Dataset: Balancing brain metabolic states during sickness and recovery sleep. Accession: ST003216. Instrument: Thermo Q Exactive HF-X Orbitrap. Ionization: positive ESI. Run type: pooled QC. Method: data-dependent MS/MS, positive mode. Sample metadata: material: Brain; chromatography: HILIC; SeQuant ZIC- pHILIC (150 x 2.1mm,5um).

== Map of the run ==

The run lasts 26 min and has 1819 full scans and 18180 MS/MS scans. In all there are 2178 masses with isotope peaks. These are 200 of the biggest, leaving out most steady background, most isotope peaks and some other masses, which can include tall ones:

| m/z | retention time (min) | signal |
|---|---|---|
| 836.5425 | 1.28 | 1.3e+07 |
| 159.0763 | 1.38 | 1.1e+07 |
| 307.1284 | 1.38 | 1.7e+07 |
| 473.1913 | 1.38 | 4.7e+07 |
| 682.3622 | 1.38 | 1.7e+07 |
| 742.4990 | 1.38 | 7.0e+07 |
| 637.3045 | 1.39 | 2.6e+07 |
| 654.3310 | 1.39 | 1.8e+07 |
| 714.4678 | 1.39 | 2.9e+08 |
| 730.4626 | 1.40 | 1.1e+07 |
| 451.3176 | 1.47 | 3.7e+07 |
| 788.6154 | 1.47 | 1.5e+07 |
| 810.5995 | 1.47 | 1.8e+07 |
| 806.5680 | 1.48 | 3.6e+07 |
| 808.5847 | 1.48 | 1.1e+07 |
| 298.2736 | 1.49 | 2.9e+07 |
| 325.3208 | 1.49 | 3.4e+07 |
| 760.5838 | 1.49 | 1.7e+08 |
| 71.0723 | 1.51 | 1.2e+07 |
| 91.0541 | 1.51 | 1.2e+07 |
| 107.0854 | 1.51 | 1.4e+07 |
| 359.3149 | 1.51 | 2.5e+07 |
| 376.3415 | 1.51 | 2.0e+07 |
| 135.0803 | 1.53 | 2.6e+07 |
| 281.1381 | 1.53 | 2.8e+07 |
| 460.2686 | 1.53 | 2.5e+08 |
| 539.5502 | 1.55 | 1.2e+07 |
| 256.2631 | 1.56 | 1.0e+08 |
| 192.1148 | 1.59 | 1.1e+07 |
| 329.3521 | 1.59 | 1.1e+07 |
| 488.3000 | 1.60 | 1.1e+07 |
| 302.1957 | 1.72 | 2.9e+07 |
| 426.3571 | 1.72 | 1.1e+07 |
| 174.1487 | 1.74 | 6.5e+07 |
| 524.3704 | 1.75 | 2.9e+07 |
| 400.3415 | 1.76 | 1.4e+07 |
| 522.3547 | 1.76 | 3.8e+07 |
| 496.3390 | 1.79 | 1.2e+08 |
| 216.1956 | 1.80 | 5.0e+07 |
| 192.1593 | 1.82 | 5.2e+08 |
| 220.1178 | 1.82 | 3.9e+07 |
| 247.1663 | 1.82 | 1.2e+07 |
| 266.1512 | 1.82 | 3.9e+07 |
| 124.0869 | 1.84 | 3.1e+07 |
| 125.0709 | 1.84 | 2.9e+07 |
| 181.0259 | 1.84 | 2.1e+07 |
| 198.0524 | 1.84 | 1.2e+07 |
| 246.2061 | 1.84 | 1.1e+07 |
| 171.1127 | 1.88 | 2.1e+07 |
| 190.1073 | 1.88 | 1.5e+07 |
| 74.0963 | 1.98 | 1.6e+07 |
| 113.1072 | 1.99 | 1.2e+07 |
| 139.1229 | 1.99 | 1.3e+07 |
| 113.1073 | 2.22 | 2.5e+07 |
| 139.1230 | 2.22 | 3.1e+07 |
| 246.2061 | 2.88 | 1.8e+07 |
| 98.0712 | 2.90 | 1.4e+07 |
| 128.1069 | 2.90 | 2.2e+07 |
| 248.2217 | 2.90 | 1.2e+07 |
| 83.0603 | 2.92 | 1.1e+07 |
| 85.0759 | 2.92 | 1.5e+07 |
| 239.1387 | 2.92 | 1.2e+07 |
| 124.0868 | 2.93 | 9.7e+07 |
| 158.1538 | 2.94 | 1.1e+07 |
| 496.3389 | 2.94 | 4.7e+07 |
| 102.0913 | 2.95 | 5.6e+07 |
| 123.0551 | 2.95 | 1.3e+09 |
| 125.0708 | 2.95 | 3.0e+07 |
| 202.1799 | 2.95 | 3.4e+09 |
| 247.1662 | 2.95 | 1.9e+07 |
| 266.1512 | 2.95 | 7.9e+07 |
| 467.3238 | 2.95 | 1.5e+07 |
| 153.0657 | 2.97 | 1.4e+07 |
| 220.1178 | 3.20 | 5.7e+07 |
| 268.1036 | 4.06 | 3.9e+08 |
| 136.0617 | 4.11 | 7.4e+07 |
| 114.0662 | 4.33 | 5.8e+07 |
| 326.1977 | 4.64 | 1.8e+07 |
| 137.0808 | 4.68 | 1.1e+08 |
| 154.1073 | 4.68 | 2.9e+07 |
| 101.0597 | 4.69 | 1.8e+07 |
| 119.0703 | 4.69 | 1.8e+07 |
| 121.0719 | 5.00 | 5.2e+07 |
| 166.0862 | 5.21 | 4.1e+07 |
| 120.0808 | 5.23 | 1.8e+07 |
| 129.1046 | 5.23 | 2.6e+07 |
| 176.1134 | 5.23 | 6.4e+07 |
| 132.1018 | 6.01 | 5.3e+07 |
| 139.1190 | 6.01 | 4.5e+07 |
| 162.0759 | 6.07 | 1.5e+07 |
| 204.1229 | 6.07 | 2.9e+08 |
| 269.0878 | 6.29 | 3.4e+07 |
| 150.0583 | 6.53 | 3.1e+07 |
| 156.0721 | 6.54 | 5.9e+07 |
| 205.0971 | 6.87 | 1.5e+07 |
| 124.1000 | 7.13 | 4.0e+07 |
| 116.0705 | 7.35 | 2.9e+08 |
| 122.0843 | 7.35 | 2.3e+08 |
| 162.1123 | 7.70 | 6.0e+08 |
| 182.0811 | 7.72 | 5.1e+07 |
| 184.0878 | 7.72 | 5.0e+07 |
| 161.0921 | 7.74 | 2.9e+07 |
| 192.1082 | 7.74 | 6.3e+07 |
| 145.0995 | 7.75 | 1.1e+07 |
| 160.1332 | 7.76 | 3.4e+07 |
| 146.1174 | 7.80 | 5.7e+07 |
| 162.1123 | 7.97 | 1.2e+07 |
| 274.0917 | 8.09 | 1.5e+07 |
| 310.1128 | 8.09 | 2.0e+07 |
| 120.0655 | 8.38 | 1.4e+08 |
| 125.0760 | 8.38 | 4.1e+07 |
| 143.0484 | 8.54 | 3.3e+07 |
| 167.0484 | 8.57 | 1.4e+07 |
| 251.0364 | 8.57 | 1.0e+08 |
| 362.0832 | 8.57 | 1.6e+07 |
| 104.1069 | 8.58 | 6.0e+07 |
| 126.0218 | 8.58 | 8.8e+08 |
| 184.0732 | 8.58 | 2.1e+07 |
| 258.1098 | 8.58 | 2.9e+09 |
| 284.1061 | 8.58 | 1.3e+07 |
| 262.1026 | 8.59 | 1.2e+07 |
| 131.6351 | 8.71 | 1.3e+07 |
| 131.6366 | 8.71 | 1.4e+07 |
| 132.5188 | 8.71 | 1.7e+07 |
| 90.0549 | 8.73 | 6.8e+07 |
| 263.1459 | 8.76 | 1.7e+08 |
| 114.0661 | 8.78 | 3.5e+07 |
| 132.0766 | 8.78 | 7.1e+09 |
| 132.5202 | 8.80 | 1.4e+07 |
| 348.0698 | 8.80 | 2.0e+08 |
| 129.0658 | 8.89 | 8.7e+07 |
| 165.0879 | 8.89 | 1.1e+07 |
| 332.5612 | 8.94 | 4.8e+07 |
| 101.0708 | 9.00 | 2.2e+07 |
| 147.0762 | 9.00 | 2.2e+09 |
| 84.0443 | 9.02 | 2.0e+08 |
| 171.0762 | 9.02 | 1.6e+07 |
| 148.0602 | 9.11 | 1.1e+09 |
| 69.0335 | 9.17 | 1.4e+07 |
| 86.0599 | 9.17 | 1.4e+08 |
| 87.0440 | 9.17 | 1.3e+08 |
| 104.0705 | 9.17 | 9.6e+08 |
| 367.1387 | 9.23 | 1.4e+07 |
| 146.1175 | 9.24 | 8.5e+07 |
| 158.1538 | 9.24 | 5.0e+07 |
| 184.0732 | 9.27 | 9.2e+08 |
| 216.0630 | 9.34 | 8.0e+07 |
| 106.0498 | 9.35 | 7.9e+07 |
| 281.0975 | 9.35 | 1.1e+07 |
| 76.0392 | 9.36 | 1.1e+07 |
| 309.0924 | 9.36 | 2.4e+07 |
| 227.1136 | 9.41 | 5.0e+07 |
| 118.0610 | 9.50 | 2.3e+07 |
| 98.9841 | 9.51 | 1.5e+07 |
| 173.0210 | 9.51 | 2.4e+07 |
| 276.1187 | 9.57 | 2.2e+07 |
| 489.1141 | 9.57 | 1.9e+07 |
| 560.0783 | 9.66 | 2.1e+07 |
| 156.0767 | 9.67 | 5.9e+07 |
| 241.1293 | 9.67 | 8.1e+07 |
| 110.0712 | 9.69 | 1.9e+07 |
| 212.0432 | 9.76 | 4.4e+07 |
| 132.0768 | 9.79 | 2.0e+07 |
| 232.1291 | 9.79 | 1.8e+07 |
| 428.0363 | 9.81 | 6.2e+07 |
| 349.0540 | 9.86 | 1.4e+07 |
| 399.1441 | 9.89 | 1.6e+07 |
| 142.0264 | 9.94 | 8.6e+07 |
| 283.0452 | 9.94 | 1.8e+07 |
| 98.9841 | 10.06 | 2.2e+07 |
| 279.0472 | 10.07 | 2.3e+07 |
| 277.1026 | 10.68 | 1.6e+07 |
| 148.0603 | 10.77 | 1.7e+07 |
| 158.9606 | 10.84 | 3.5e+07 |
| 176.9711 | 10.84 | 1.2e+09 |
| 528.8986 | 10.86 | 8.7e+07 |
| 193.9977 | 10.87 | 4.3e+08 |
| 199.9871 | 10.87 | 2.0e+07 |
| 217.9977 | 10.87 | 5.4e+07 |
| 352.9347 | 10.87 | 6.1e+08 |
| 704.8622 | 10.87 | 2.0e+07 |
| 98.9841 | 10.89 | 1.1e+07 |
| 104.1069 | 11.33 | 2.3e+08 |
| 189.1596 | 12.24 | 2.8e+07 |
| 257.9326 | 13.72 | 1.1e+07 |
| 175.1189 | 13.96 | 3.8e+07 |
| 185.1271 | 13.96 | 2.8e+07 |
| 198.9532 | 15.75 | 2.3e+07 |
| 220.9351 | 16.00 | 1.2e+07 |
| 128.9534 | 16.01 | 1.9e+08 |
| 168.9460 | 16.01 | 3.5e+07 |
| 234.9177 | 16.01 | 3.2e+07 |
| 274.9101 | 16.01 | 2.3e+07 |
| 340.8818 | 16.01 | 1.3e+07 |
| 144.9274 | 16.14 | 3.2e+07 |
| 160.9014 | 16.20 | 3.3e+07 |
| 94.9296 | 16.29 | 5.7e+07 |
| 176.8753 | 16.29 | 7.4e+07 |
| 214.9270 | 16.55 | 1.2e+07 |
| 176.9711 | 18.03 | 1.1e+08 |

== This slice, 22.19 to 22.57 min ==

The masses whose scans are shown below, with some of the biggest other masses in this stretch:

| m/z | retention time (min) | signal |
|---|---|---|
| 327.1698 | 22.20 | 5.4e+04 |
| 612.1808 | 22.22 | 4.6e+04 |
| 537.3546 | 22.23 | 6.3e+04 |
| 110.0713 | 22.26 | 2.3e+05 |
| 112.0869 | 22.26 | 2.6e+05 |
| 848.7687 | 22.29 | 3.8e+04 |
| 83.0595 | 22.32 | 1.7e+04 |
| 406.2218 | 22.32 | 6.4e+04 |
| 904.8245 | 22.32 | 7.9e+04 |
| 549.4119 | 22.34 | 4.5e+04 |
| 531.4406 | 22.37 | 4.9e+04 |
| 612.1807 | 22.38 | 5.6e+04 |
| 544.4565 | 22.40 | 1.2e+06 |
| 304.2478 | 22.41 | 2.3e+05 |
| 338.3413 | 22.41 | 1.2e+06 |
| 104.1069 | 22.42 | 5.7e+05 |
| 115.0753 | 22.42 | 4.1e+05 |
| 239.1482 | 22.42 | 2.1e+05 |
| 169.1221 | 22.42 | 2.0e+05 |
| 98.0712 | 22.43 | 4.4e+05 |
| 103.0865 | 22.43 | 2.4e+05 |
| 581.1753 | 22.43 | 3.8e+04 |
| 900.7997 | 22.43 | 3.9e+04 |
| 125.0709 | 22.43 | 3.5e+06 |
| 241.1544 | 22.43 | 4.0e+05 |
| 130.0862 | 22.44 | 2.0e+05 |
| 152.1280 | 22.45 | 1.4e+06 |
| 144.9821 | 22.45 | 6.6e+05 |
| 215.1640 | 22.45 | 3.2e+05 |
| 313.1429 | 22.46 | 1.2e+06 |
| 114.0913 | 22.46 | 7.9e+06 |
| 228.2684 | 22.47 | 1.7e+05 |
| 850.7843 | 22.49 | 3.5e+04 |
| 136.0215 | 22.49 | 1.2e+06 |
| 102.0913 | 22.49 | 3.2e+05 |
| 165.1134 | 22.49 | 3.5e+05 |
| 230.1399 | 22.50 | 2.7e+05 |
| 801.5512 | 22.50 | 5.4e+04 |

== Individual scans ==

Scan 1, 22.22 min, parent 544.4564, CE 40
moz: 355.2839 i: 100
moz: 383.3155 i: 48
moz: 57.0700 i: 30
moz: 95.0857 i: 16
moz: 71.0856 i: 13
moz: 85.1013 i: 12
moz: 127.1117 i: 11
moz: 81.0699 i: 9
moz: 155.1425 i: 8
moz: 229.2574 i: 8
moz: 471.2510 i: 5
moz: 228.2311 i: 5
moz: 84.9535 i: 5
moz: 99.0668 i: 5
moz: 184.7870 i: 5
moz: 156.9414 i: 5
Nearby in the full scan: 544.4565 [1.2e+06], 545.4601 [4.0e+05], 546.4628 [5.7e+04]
C31H62NO6+; most likely C31H58O6 as [M+NH4]+. No structure assigned. Class: Glycerolipids.
Peaks:
  383.3155: C23H43O4+
  355.2839: C21H39O4+
  228.2311: C14H30NO+
  155.1425: C10H19O+
  127.1117: C8H15O+
  95.0857: C7H11+
  85.1013: C6H13+
  81.0699: C6H9+
  71.0856: C5H11+
  57.0700: C4H9+

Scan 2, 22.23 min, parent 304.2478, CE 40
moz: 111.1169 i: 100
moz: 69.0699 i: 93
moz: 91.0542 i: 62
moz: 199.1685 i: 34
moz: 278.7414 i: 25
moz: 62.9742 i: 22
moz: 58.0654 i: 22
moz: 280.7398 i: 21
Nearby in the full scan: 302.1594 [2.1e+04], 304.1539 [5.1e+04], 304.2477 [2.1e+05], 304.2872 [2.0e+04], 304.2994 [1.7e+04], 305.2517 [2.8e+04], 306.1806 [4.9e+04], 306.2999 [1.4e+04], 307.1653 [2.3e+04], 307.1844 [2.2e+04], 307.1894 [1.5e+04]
The ion is C16H34NO4+.
Peaks:
  199.1685: C12H23O2+
  111.1169: C8H15+
  91.0542: C7H7+
  69.0699: C5H9+

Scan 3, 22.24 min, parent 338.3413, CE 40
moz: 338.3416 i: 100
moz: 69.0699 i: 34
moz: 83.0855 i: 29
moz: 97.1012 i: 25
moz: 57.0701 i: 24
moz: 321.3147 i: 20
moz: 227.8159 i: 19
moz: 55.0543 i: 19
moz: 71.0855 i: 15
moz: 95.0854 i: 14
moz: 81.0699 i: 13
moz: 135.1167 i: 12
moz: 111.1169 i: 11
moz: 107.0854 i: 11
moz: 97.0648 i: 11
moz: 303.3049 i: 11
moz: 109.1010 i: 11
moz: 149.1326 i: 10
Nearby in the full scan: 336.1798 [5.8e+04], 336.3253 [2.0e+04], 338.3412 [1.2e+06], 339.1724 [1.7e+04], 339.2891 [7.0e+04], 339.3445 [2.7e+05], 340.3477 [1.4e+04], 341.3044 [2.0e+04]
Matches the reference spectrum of FA 22:1 amide: C22H43NO, ion [M+H]+.
Peaks:
  338.3416: precursor
  321.3147: C22H41O+
  303.3049: C22H39+
  149.1326: C11H17+
  135.1167: C10H15+
  111.1169: C8H15+
  109.1010: C8H13+
  107.0854: C8H11+
  97.1012: C7H13+
  97.0648: C6H9O+
  95.0854: C7H11+
  83.0855: C6H11+
  81.0699: C6H9+
  71.0855: C5H11+
  69.0699: C5H9+
  57.0701: C4H9+
  55.0543: C4H7+

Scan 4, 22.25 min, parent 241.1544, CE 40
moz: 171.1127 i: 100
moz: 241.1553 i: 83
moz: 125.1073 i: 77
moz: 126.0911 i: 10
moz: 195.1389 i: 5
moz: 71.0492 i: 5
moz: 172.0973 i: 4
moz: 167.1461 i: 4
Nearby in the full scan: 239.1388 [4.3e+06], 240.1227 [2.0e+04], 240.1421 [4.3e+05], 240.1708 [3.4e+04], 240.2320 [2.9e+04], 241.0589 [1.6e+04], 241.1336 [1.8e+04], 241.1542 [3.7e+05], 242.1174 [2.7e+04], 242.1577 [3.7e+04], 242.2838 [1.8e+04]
The ion is C12H21N2O3+. Class: Carboxylic acids and derivatives.
Peaks:
  241.1553: precursor
  171.1127: C8H15N2O2+
  126.0911: C7H12NO+
  125.1073: C7H13N2+
  71.0492: C4H7O+

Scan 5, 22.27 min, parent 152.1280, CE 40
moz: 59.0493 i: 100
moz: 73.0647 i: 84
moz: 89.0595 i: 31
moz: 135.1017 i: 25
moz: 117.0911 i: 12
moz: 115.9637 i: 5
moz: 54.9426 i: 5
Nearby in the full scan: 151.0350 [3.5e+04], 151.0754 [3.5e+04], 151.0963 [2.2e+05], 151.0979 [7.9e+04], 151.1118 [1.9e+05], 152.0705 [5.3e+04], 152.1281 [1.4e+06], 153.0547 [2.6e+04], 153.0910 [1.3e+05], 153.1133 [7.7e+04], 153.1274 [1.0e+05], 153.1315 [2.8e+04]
C6H18NO3+; most likely C6H14O3 as [M+NH4]+. No structure assigned. Class: Organooxygen compounds.
Peaks:
  135.1017: C6H15O3+
  117.0911: C6H13O2+
  89.0595: C4H9O2+
  73.0647: C4H9O+
  59.0493: C3H7O+

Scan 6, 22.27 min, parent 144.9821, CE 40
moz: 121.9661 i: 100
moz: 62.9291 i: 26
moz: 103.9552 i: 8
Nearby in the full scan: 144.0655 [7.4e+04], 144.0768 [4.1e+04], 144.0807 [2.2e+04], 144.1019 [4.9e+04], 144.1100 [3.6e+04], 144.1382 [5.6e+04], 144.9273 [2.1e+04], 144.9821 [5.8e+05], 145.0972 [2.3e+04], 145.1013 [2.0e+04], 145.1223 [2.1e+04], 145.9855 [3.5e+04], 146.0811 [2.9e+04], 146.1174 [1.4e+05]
Reads as inorganic or metal-containing ion.

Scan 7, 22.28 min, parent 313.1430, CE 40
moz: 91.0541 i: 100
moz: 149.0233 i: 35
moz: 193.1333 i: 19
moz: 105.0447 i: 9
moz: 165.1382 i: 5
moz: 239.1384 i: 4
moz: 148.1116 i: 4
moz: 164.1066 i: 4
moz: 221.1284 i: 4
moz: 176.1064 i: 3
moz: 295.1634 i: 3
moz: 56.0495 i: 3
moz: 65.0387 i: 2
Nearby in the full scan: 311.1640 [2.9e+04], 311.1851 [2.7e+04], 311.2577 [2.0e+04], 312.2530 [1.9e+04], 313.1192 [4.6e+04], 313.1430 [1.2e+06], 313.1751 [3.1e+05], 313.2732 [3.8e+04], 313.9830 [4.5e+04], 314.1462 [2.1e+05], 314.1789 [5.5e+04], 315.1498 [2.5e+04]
Fragments with one fitting formula: 165.1382 C10H17N2+, 105.0447 C6H5N2+, 91.0541 C7H7+. Often a marker: 91.0541 (benzyl or tropylium); isomers are possible. Formula: undetermined. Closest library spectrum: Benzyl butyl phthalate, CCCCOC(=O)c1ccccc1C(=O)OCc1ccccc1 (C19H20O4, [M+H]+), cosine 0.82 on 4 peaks; too weak to name it.

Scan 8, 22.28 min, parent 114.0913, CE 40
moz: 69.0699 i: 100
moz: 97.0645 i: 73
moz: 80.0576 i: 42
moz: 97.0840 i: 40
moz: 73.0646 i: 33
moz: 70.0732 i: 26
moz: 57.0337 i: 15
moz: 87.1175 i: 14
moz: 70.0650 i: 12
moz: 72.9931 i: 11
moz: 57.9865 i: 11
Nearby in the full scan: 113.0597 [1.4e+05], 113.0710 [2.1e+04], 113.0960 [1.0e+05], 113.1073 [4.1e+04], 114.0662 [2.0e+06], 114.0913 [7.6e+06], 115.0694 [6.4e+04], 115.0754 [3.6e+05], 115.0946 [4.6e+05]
The ion is C6H12NO+.
Peaks:
  97.0645: C6H9O+
  73.0646: C4H9O+
  70.0650: C4H8N+
  69.0699: C5H9+
  57.0337: C3H5O+

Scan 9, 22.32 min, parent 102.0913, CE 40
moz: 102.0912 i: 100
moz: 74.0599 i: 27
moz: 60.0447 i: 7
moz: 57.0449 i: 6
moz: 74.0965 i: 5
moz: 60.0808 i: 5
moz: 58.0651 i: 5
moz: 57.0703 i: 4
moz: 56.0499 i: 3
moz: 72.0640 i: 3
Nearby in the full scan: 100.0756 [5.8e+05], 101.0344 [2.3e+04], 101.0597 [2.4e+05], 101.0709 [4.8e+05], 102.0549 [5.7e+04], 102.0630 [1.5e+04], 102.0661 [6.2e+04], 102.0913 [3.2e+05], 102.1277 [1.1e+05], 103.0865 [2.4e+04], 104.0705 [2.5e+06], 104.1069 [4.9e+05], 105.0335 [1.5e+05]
The ion is C5H12NO+. Class: Carboxylic acids and derivatives.
Peaks:
  102.0912: precursor
  74.0965: C4H12N+
  74.0599: C3H8NO+
  60.0808: C3H10N+
  60.0447: C2H6NO+
  58.0651: C3H8N+
  57.0703: C4H9+
  56.0499: C3H6N+

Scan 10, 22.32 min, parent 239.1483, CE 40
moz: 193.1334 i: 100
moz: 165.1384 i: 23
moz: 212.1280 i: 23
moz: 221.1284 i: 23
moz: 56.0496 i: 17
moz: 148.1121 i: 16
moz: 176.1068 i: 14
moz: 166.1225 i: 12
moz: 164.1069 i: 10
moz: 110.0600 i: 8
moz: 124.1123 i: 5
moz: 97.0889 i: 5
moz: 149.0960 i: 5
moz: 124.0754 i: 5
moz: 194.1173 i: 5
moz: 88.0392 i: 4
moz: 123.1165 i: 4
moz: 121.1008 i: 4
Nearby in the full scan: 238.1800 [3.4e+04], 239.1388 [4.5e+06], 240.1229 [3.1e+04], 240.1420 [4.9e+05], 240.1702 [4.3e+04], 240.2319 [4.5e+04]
Fragments with one fitting formula: 166.1225 C10H16NO+, 165.1384 C10H17N2+, 164.1069 C10H14NO+, 110.0600 C6H8NO+, 56.0496 C3H6N+. Formula: undetermined. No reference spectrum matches. The spectrum may be mixed.

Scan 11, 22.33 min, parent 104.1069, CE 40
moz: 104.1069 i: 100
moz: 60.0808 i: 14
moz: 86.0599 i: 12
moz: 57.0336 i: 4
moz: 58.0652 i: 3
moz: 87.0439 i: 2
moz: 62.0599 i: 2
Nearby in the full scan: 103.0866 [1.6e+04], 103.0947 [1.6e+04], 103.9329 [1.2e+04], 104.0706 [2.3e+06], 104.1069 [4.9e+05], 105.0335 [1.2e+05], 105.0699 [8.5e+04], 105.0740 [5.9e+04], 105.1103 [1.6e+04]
Tentatively Choline, C[N+](C)(C)CCO (C5H14NO, [M]+). Class: Organonitrogen compounds. The spectrum may be mixed.
Structure candidates for C5H14NO [M]+, most likely first:
  64% Choline, C[N+](C)(C)CCO
  36% something else
Peaks:
  104.1069: precursor
  62.0599: C2H8NO+
  60.0808: C3H10N+
  58.0652: C3H8N+
  57.0336: C3H5O+

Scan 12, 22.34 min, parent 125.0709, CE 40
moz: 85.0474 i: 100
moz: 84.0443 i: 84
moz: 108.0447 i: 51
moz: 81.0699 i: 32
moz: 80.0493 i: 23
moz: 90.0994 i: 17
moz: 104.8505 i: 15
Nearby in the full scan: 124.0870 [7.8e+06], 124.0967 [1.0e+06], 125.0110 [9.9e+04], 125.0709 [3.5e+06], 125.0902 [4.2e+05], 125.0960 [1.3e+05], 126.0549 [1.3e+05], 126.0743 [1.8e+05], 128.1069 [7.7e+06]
The ion is C6H9N2O+.

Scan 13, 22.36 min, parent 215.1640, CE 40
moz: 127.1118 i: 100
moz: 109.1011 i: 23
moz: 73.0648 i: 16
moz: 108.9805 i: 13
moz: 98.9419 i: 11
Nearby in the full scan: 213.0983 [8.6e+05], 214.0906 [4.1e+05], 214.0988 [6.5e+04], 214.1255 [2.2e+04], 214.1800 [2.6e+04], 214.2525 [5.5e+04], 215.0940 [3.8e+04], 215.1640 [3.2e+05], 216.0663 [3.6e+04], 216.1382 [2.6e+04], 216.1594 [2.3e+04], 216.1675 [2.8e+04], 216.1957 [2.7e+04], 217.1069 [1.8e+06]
The ion is C12H23O3+.
Peaks:
  127.1118: C8H15O+
  109.1011: C8H13+
  73.0648: C4H9O+

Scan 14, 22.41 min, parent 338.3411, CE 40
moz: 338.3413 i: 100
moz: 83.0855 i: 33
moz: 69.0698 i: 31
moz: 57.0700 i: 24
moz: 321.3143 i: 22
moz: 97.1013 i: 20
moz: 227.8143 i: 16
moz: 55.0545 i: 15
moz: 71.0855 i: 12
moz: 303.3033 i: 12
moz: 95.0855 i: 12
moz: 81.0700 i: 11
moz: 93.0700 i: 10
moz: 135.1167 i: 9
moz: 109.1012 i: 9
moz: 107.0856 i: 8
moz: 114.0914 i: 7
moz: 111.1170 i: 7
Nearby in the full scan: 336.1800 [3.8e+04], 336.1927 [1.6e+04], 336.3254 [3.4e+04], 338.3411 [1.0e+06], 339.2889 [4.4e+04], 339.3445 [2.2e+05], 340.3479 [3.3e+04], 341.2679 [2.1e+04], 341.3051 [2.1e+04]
[M+H]+ of FA 22:1 amide, C22H43NO; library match, given at the level the spectrum supports. (fatty acid amide).
Peaks:
  338.3413: precursor
  321.3143: C22H41O+
  303.3033: C22H39+
  135.1167: C10H15+
  114.0914: C6H12NO+
  111.1170: C8H15+
  109.1012: C8H13+
  107.0856: C8H11+
  97.1013: C7H13+
  95.0855: C7H11+
  93.0700: C7H9+
  83.0855: C6H11+
  81.0700: C6H9+
  71.0855: C5H11+
  69.0698: C5H9+
  57.0700: C4H9+
  55.0545: C4H7+

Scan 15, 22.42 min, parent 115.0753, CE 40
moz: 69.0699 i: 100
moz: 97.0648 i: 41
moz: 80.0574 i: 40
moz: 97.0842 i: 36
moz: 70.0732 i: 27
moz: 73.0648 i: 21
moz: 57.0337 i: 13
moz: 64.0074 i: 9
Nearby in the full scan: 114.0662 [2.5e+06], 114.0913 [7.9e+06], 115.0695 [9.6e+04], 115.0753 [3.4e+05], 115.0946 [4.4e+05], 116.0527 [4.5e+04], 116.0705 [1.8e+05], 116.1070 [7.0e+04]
C6H11O2+; most likely C6H10O2 as [M+H]+. No structure assigned. Class: Lactones.
Structure candidates for C6H10O2 [M+H]+, most likely first:
  26% Caprolactone, O=C1CCCCCO1
  4% Hexane-2,5-dione, CC(=O)CCC(C)=O
  4% Gamma-Caprolactone, CCC1CCC(=O)O1
  4% 3,4-hexanedione, CCC(=O)C(=O)CC
  62% something else
Peaks:
  97.0648: C6H9O+
  73.0648: C4H9O+
  69.0699: C5H9+
  57.0337: C3H5O+

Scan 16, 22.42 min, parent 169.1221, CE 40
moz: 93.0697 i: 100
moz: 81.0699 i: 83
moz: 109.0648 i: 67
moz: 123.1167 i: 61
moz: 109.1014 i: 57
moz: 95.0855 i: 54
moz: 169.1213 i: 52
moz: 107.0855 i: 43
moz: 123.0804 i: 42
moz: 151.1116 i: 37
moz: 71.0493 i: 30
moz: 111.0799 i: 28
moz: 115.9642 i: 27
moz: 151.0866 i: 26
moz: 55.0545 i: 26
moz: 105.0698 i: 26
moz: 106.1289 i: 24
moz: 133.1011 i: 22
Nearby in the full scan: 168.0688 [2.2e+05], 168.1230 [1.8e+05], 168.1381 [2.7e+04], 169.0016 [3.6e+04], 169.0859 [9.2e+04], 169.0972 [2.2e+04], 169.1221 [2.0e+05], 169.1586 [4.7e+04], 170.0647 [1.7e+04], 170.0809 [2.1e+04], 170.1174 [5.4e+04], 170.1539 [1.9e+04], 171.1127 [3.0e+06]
C10H17O2+; most likely C10H16O2 as [M+H]+. No structure assigned. Class: Lactones.
Peaks:
  169.1213: precursor
  151.1116: C10H15O+
  133.1011: C10H13+
  123.1167: C9H15+
  123.0804: C8H11O+
  111.0799: C7H11O+
  109.1014: C8H13+
  109.0648: C7H9O+
  107.0855: C8H11+
  105.0698: C8H9+
  95.0855: C7H11+
  93.0697: C7H9+
  81.0699: C6H9+
  71.0493: C4H7O+
  55.0545: C4H7+

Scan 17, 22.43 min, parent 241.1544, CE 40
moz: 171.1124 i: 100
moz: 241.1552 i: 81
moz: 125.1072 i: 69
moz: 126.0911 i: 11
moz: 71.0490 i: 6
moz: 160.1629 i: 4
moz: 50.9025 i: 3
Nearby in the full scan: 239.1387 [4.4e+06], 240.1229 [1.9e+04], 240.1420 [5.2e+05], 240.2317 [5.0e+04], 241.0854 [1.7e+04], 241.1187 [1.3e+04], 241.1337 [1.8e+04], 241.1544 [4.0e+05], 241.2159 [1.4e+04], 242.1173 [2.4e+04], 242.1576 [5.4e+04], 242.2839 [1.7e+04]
The ion is C12H21N2O3+.
Peaks:
  241.1552: precursor
  171.1124: C8H15N2O2+
  126.0911: C7H12NO+
  125.1072: C7H13N2+
  71.0490: C4H7O+

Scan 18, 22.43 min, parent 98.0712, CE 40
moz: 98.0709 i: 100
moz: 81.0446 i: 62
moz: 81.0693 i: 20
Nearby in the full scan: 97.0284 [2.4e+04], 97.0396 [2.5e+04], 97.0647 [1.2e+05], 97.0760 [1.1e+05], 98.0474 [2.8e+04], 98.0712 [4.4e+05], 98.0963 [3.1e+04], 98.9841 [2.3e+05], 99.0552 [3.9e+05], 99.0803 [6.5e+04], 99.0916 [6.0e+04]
Best ion formula, uncertain: C4H8N3+.
Peaks:
  98.0709: precursor
  81.0446: C4H5N2+

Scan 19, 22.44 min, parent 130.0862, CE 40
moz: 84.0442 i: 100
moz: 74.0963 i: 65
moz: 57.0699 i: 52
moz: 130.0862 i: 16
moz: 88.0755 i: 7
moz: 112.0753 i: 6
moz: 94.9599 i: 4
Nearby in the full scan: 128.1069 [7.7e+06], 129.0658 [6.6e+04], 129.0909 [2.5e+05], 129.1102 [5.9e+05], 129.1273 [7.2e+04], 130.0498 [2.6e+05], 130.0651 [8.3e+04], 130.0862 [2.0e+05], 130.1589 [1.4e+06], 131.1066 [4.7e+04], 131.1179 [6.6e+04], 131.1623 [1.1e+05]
C6H12NO2+; most likely C6H11NO2 as [M+H]+. No structure assigned.
Structure candidates for C6H11NO2 [M+H]+, most likely first:
  37% Pipecolic acid, O=C(O)C1CCCCN1
  4% N-(2-methylpropyl)-2-oxoacetamide, CC(C)CNC(=O)C=O
  59% something else
Peaks:
  130.0862: precursor
  112.0753: C6H10NO+
  88.0755: C4H10NO+
  84.0442: C4H6NO+
  74.0963: C4H12N+
  57.0699: C4H9+

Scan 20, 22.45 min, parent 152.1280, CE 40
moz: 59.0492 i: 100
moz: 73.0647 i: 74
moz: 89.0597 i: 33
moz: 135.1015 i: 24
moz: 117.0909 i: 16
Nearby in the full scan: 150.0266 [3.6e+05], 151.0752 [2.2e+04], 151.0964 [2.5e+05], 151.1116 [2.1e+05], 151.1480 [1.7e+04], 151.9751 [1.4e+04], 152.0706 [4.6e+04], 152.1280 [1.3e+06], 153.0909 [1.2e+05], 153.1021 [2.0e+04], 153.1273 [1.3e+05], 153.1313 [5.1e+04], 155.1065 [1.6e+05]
C6H18NO3+; most likely C6H14O3 as [M+NH4]+. No structure assigned. Class: Organooxygen compounds.
Peaks:
  135.1015: C6H15O3+
  117.0909: C6H13O2+
  89.0597: C4H9O2+
  73.0647: C4H9O+
  59.0492: C3H7O+

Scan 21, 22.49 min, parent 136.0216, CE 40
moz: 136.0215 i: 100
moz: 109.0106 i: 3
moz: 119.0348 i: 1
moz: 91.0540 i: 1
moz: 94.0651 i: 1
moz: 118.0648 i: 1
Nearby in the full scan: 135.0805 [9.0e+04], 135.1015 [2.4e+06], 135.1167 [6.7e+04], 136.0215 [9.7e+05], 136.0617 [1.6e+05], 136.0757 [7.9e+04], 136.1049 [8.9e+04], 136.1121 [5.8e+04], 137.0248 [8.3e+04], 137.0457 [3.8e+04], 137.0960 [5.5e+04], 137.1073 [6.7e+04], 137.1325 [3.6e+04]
The ion is C7H6NS+.
Peaks:
  136.0215: precursor
  109.0106: C6H5S+

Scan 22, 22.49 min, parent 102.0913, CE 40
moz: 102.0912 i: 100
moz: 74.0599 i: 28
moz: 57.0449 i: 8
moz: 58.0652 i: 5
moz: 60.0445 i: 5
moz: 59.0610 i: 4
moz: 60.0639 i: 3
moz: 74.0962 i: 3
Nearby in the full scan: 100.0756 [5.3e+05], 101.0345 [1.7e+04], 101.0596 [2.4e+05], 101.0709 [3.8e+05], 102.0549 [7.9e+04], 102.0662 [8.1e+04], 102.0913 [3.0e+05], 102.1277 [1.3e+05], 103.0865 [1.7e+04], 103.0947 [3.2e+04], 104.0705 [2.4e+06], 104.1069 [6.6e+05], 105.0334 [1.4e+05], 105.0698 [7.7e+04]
The ion is C5H12NO+. Class: Carboxylic acids and derivatives.
Peaks:
  102.0912: precursor
  74.0962: C4H12N+
  74.0599: C3H8NO+
  60.0445: C2H6NO+
  58.0652: C3H8N+

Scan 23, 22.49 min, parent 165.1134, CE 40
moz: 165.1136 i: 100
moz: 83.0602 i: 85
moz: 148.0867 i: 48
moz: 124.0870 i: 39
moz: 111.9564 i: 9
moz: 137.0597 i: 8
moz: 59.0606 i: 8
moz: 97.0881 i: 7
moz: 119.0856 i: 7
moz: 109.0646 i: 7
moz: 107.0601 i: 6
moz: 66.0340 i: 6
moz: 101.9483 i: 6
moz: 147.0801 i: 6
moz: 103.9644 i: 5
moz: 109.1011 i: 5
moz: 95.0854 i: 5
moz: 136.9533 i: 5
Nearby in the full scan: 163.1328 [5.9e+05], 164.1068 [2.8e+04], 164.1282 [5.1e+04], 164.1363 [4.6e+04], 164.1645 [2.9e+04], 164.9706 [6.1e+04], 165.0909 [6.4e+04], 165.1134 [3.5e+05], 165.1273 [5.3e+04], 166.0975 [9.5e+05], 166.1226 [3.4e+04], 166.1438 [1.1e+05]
The ion is C8H13N4+.
Peaks:
  165.1136: precursor
  148.0867: C8H10N3+
  124.0870: C6H10N3+
  107.0601: C6H7N2+
  83.0602: C4H7N2+
  66.0340: C4H4N+
  59.0606: C2H7N2+

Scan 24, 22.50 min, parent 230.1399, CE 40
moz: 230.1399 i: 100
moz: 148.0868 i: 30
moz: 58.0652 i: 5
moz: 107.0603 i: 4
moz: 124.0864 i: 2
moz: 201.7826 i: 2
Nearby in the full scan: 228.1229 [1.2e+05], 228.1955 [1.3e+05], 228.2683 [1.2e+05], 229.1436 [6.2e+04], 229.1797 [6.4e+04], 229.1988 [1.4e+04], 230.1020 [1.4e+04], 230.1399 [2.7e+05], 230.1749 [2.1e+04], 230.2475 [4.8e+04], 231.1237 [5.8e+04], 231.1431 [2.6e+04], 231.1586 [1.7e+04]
Best ion formula, uncertain: C12H16N5+.
Peaks:
  230.1399: precursor
  148.0868: C8H10N3+
  124.0864: C6H10N3+
  107.0603: C6H7N2+
  58.0652: C3H8N+

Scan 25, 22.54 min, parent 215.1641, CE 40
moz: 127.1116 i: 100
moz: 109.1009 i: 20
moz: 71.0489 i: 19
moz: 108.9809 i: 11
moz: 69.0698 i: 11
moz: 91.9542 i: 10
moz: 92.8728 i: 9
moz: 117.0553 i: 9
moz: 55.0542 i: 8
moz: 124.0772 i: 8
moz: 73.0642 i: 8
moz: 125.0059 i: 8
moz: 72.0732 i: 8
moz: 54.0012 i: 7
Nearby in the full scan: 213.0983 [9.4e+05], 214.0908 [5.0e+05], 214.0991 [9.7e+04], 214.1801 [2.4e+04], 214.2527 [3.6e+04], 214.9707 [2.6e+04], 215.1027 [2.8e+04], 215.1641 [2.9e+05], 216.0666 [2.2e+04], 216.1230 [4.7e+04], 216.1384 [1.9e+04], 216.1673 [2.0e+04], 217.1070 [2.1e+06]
The ion is C12H23O3+.
Peaks:
  127.1116: C8H15O+
  117.0553: C5H9O3+
  109.1009: C8H13+
  73.0642: C4H9O+
  71.0489: C4H7O+
  69.0698: C5H9+
  55.0542: C4H7+

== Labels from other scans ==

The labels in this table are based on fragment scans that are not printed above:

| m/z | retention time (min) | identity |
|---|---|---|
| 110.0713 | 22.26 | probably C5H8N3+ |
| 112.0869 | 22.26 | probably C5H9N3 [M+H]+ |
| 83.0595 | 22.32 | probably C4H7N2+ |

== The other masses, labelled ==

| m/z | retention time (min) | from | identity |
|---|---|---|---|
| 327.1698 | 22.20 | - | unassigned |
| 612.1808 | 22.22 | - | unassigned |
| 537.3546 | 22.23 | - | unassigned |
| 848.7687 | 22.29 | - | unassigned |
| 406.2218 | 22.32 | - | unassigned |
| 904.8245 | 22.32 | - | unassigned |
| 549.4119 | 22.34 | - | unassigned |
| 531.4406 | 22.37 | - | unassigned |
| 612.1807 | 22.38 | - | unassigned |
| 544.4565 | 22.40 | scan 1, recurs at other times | probably C31H58O6 [M+NH4]+ (perhaps background, or a peak's tail) |
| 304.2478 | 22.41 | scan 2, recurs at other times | C16H34NO4+ (perhaps background, or a peak's tail) |
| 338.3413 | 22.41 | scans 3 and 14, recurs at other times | putatively FA 22:1 amide, C22H43NO [M+H]+, usually a lab contaminant (perhaps background, or a peak's tail) |
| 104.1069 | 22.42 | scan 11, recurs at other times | tentatively Choline, C5H14NO [M]+ (the spectrum may be mixed) (perhaps background, or a peak's tail) |
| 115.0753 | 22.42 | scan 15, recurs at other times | probably C6H10O2 [M+H]+ (perhaps background, or a peak's tail) |
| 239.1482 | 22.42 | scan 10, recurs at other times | unassigned (perhaps background, or a peak's tail) |
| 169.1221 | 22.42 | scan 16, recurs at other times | probably C10H16O2 [M+H]+ (perhaps background, or a peak's tail) |
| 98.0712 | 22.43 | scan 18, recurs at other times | tentatively C4H8N3+ (perhaps background, or a peak's tail) |
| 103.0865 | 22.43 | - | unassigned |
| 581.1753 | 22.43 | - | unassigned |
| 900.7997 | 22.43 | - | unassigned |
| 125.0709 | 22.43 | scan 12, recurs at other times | probably C6H9N2O+ (perhaps background, or a peak's tail) |
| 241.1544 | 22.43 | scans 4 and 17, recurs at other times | C12H21N2O3+ (perhaps background, or a peak's tail) |
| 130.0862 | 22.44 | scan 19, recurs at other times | probably C6H11NO2 [M+H]+ (perhaps background, or a peak's tail) |
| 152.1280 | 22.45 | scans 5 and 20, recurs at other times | probably C6H14O3 [M+NH4]+ (perhaps background, or a peak's tail) |
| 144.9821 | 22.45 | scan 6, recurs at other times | probably an inorganic or metal-containing ion (perhaps background, or a peak's tail) |
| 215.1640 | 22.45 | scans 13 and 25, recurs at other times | C12H23O3+ (perhaps background, or a peak's tail) |
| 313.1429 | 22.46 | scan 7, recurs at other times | unassigned (perhaps background, or a peak's tail) |
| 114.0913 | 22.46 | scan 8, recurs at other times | C6H12NO+ (perhaps background, or a peak's tail) |
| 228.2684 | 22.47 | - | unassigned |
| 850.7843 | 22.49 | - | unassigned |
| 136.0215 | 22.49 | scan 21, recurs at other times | C7H6NS+ (perhaps background, or a peak's tail) |
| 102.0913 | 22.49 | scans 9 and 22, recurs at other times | C5H12NO+ (perhaps background, or a peak's tail) |
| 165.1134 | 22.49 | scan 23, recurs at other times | C8H13N4+ (perhaps background, or a peak's tail) |
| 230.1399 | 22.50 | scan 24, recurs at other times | tentatively C12H16N5+ (perhaps background, or a peak's tail) |
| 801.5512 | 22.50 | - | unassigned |